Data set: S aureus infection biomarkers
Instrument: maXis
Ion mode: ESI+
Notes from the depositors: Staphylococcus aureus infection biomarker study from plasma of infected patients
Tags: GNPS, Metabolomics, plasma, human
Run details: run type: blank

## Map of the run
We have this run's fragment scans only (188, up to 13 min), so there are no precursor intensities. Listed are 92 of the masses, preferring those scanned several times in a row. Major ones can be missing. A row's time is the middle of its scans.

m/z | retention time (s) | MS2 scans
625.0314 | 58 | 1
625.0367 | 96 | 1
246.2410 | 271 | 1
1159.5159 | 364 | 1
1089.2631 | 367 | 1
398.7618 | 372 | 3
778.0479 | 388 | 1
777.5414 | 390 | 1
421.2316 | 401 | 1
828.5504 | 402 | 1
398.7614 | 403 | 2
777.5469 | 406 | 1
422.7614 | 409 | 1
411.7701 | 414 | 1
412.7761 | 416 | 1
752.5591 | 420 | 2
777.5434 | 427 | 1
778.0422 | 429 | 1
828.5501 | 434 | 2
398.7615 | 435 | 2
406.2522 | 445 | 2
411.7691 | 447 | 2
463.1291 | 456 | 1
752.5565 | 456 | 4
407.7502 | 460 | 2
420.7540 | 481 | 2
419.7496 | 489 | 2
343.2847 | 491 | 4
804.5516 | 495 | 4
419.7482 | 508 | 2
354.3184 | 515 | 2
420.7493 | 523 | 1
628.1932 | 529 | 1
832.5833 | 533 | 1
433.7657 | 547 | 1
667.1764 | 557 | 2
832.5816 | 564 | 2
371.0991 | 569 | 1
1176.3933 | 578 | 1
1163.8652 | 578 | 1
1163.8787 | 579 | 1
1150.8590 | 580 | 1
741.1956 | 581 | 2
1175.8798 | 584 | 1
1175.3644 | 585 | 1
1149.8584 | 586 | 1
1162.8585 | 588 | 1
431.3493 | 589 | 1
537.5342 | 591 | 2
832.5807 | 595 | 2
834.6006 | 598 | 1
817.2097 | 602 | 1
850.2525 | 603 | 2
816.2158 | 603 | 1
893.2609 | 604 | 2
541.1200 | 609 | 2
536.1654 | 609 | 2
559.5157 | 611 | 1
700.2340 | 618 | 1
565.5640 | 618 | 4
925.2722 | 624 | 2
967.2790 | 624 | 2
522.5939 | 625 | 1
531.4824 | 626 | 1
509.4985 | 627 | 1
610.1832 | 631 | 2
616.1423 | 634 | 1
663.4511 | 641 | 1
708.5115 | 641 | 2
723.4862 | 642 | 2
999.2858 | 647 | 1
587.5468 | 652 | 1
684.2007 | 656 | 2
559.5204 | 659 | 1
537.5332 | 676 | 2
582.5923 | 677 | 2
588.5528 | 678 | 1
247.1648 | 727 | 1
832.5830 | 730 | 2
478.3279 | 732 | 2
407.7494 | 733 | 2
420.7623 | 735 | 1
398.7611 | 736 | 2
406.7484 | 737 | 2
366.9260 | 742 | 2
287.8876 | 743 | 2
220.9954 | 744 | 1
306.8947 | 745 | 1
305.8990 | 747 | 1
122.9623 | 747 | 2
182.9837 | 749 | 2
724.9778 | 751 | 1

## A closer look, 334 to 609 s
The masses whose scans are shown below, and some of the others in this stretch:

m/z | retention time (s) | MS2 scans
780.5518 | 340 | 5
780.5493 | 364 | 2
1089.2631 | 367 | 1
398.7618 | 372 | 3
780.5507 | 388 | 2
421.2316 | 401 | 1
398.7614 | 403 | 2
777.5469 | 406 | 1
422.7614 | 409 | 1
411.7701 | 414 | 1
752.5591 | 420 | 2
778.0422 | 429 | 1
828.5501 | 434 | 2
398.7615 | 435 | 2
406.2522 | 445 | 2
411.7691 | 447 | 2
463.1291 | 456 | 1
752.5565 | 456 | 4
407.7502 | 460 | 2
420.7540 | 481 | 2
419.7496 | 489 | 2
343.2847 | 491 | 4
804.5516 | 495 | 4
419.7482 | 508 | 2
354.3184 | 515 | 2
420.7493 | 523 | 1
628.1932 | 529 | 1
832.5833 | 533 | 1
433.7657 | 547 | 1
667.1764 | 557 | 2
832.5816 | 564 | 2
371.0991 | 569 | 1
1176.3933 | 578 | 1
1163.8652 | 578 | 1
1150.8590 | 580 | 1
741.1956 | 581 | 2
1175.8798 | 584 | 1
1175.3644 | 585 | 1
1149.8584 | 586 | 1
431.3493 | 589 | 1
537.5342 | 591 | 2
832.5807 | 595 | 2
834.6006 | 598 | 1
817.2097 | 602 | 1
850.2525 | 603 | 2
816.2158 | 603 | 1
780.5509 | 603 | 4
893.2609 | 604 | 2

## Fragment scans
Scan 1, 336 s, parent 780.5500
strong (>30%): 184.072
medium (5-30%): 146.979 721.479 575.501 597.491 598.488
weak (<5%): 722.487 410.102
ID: Ion formula probably C42H80NNaO8P+.
Assigned peaks: m/z 721.479 C39H71NaO8P+ (loss of C3H9N)

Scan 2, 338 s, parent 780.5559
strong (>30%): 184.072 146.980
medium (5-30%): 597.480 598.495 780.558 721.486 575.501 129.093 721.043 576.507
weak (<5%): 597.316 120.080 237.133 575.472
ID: A weak lead: PC 36:5, C44H78NO8P, [M+H]+.
Assigned peaks: m/z 120.080 C8H10N+; m/z 575.501 C37H67O4+; m/z 780.558 C44H79NO8P+ precursor

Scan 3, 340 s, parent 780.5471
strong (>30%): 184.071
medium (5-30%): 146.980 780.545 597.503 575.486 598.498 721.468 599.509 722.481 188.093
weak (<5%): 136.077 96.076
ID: Ion formula probably C42H80NNaO8P+.
Assigned peaks: m/z 146.980 C2H5NaO4P+; m/z 721.468 C39H71NaO8P+ (loss of C3H9N); m/z 780.545 C42H80NNaO8P+ precursor

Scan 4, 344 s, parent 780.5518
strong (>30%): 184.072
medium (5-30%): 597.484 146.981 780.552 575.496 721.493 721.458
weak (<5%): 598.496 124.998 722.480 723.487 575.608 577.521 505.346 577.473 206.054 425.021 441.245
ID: Ion formula probably C42H80NNaO8P+.
Assigned peaks: m/z 146.981 C2H5NaO4P+; m/z 780.552 C42H80NNaO8P+ precursor

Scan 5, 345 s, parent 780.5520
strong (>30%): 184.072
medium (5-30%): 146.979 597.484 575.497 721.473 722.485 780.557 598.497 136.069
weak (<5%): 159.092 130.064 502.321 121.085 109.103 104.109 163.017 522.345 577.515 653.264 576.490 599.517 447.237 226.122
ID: Ion formula probably C42H80NNaO8P+. Likely class: Glycerophospholipids.
Assigned peaks: m/z 121.085 C5H13O3+; m/z 502.321 C24H50NNaO6P+; m/z 721.473 C39H71NaO8P+ (loss of C3H9N); m/z 780.557 C42H80NNaO8P+ precursor

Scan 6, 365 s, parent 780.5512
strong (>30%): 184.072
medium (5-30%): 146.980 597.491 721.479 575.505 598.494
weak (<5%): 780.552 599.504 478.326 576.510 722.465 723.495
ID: Ion formula probably C42H80NNaO8P+.
Assigned peaks: m/z 146.980 C2H5NaO4P+; m/z 575.505 C37H67O4+; m/z 721.479 C39H71NaO8P+ (loss of C3H9N); m/z 780.552 C42H80NNaO8P+ precursor

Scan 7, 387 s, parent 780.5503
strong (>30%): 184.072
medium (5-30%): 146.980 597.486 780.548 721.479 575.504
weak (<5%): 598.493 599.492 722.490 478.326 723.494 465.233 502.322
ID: Ion formula probably C42H80NNaO8P+.
Assigned peaks: m/z 146.980 C2H5NaO4P+; m/z 721.479 C39H71NaO8P+ (loss of C3H9N); m/z 780.548 C42H80NNaO8P+ precursor

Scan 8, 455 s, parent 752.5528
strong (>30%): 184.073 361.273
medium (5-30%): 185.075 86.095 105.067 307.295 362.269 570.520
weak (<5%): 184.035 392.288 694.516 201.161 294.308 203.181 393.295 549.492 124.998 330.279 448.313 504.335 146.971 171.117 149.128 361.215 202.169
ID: Composition C43H79NO7P+; not identified further. This scan alone may not settle the call.
Assigned peaks: m/z 86.095 C5H12N+; m/z 184.035 C4H11NO5P+; m/z 361.273 C23H37O3+; m/z 362.269 C22H36NO3+; m/z 392.288 C20H43NO4P+; m/z 694.516 C40H73NO6P+ (loss of C3H6O)

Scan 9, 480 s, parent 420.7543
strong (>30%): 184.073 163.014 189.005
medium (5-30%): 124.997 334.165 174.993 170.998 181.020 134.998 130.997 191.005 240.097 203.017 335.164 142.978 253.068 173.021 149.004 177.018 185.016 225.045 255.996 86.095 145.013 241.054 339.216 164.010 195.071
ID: By mass alone: 86.095 C5H12N+.

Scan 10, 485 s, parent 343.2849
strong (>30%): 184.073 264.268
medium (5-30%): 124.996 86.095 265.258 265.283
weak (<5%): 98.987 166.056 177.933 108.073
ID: Formula candidates: C21H35N4+ 0.14. By mass alone: 86.095 C5H12N+.

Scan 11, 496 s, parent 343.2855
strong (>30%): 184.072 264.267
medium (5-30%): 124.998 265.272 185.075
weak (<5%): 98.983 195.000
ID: Formula candidates: C21H35N4+ 0.10.

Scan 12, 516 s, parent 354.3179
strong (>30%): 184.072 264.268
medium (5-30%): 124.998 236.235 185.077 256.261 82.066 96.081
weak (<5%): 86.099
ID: By mass alone: 96.081 C6H10N+, 82.066 C5H8N+.

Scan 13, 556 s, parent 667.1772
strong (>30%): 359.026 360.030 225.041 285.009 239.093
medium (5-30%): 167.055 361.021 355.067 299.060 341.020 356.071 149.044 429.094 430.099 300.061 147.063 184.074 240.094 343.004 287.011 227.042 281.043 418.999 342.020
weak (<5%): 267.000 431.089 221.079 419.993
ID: Likely siloxane background ion.

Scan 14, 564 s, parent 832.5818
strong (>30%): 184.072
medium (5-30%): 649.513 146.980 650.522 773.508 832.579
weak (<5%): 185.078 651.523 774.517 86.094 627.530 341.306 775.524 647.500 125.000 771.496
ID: Ion formula probably C46H84NNaO8P+.
Assigned peaks: m/z 146.980 C2H5NaO4P+; m/z 773.508 C43H75NaO8P+ (loss of C3H9N); m/z 832.579 C46H84NNaO8P+ precursor

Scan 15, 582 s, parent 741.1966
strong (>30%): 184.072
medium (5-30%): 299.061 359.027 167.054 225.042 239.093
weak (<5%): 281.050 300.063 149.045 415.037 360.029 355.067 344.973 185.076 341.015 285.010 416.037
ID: Likely siloxane background ion.

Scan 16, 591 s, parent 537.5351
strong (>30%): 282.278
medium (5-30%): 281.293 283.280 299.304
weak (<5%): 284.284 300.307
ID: Tentatively N-[2-(hexadecanoylamino)ethyl]hexadecanamide, CCCCCCCCCCCCCCCC(=O)NCCNC(=O)CCCCCCCCCCCCCCC or a related isomer (C34H68N2O2, [M+H]+).
Assigned peaks: m/z 281.293 C18H37N2+; m/z 282.278 C18H36NO+; m/z 299.304 C18H39N2O+

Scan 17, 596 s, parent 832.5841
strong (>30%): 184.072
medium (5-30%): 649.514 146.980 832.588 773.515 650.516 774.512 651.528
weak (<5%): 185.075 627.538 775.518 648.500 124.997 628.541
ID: Ion formula probably C46H84NNaO8P+.
Assigned peaks: m/z 146.980 C2H5NaO4P+; m/z 775.518 C43H77NaO8P+ (loss of C3H7N); m/z 832.588 C46H84NNaO8P+ precursor

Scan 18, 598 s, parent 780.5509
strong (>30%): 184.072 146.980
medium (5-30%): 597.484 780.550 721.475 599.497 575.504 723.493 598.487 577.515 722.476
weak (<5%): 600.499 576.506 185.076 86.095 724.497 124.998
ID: Ion formula probably C42H80NNaO8P+.
Assigned peaks: m/z 146.980 C2H5NaO4P+; m/z 721.475 C39H71NaO8P+ (loss of C3H9N); m/z 723.493 C39H73NaO8P+ (loss of C3H7N); m/z 780.550 C42H80NNaO8P+ precursor

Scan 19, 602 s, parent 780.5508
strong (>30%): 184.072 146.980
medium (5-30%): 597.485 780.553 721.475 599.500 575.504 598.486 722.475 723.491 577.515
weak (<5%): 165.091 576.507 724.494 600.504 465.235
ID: Ion formula probably C42H80NNaO8P+.
Assigned peaks: m/z 146.980 C2H5NaO4P+; m/z 165.091 C10H13O2+; m/z 721.475 C39H71NaO8P+ (loss of C3H9N); m/z 722.475 C38H70NNaO8P+ (loss of C4H10); m/z 723.491 C39H73NaO8P+ (loss of C3H7N); m/z 780.553 C42H80NNaO8P+ precursor

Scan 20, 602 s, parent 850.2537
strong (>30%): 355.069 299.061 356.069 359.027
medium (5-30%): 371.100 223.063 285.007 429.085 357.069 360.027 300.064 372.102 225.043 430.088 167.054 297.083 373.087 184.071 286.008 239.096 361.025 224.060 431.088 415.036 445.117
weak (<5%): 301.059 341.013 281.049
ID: Likely siloxane background ion.

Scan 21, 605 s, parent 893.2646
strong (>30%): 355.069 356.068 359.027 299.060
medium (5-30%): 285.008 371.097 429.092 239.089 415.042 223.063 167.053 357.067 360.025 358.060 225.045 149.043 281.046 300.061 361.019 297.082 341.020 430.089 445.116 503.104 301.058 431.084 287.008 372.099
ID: Likely siloxane background ion.

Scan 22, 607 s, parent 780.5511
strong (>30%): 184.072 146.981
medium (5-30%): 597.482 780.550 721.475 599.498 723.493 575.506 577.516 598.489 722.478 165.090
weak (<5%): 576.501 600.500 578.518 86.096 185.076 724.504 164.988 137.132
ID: Ion formula probably C42H80NNaO8P+.
Assigned peaks: m/z 146.981 C2H5NaO4P+; m/z 165.090 C10H13O2+; m/z 575.506 C37H67O4+; m/z 721.475 C39H71NaO8P+ (loss of C3H9N); m/z 723.493 C39H73NaO8P+ (loss of C3H7N); m/z 780.550 C42H80NNaO8P+ precursor

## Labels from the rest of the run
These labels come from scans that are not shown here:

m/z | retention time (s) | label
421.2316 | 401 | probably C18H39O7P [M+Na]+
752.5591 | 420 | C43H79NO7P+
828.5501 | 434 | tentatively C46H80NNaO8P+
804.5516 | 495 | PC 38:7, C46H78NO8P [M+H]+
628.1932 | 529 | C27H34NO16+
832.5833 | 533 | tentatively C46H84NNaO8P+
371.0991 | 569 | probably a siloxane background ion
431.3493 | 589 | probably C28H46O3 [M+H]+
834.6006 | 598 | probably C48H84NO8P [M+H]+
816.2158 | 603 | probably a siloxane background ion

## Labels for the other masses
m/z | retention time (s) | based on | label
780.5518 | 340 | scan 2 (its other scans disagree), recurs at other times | tentatively PC 36:5, C44H78NO8P [M+H]+ (perhaps background, or a peak's tail)
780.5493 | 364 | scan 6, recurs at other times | tentatively C42H80NNaO8P+ (perhaps background, or a peak's tail)
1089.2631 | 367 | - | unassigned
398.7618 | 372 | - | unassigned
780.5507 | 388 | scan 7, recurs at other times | tentatively C42H80NNaO8P+ (perhaps background, or a peak's tail)
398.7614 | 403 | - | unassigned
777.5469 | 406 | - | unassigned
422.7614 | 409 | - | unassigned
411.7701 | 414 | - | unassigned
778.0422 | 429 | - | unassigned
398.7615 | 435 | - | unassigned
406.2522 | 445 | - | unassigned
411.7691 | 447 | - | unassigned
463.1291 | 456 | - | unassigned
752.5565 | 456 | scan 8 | probably C43H79NO7P+
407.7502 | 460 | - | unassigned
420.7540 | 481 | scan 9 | unassigned
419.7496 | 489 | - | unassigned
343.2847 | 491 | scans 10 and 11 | unassigned
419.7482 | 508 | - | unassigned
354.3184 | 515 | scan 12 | unassigned
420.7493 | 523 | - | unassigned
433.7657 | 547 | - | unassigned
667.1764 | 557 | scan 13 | probably a siloxane background ion
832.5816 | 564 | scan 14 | tentatively C46H84NNaO8P+
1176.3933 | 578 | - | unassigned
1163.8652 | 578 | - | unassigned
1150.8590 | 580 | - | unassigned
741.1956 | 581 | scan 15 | probably a siloxane background ion
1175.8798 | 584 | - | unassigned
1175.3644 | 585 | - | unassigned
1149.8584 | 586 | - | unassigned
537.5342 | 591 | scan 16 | tentatively N-[2-(hexadecanoylamino)ethyl]hexadecanamide or an isomer, C34H68N2O2 [M+H]+, usually a lab contaminant
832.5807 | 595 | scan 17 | tentatively C46H84NNaO8P+
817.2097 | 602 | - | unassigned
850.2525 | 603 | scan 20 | probably a siloxane background ion
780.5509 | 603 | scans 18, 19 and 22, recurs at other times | tentatively C42H80NNaO8P+ (perhaps background, or a peak's tail)
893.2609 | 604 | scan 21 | probably a siloxane background ion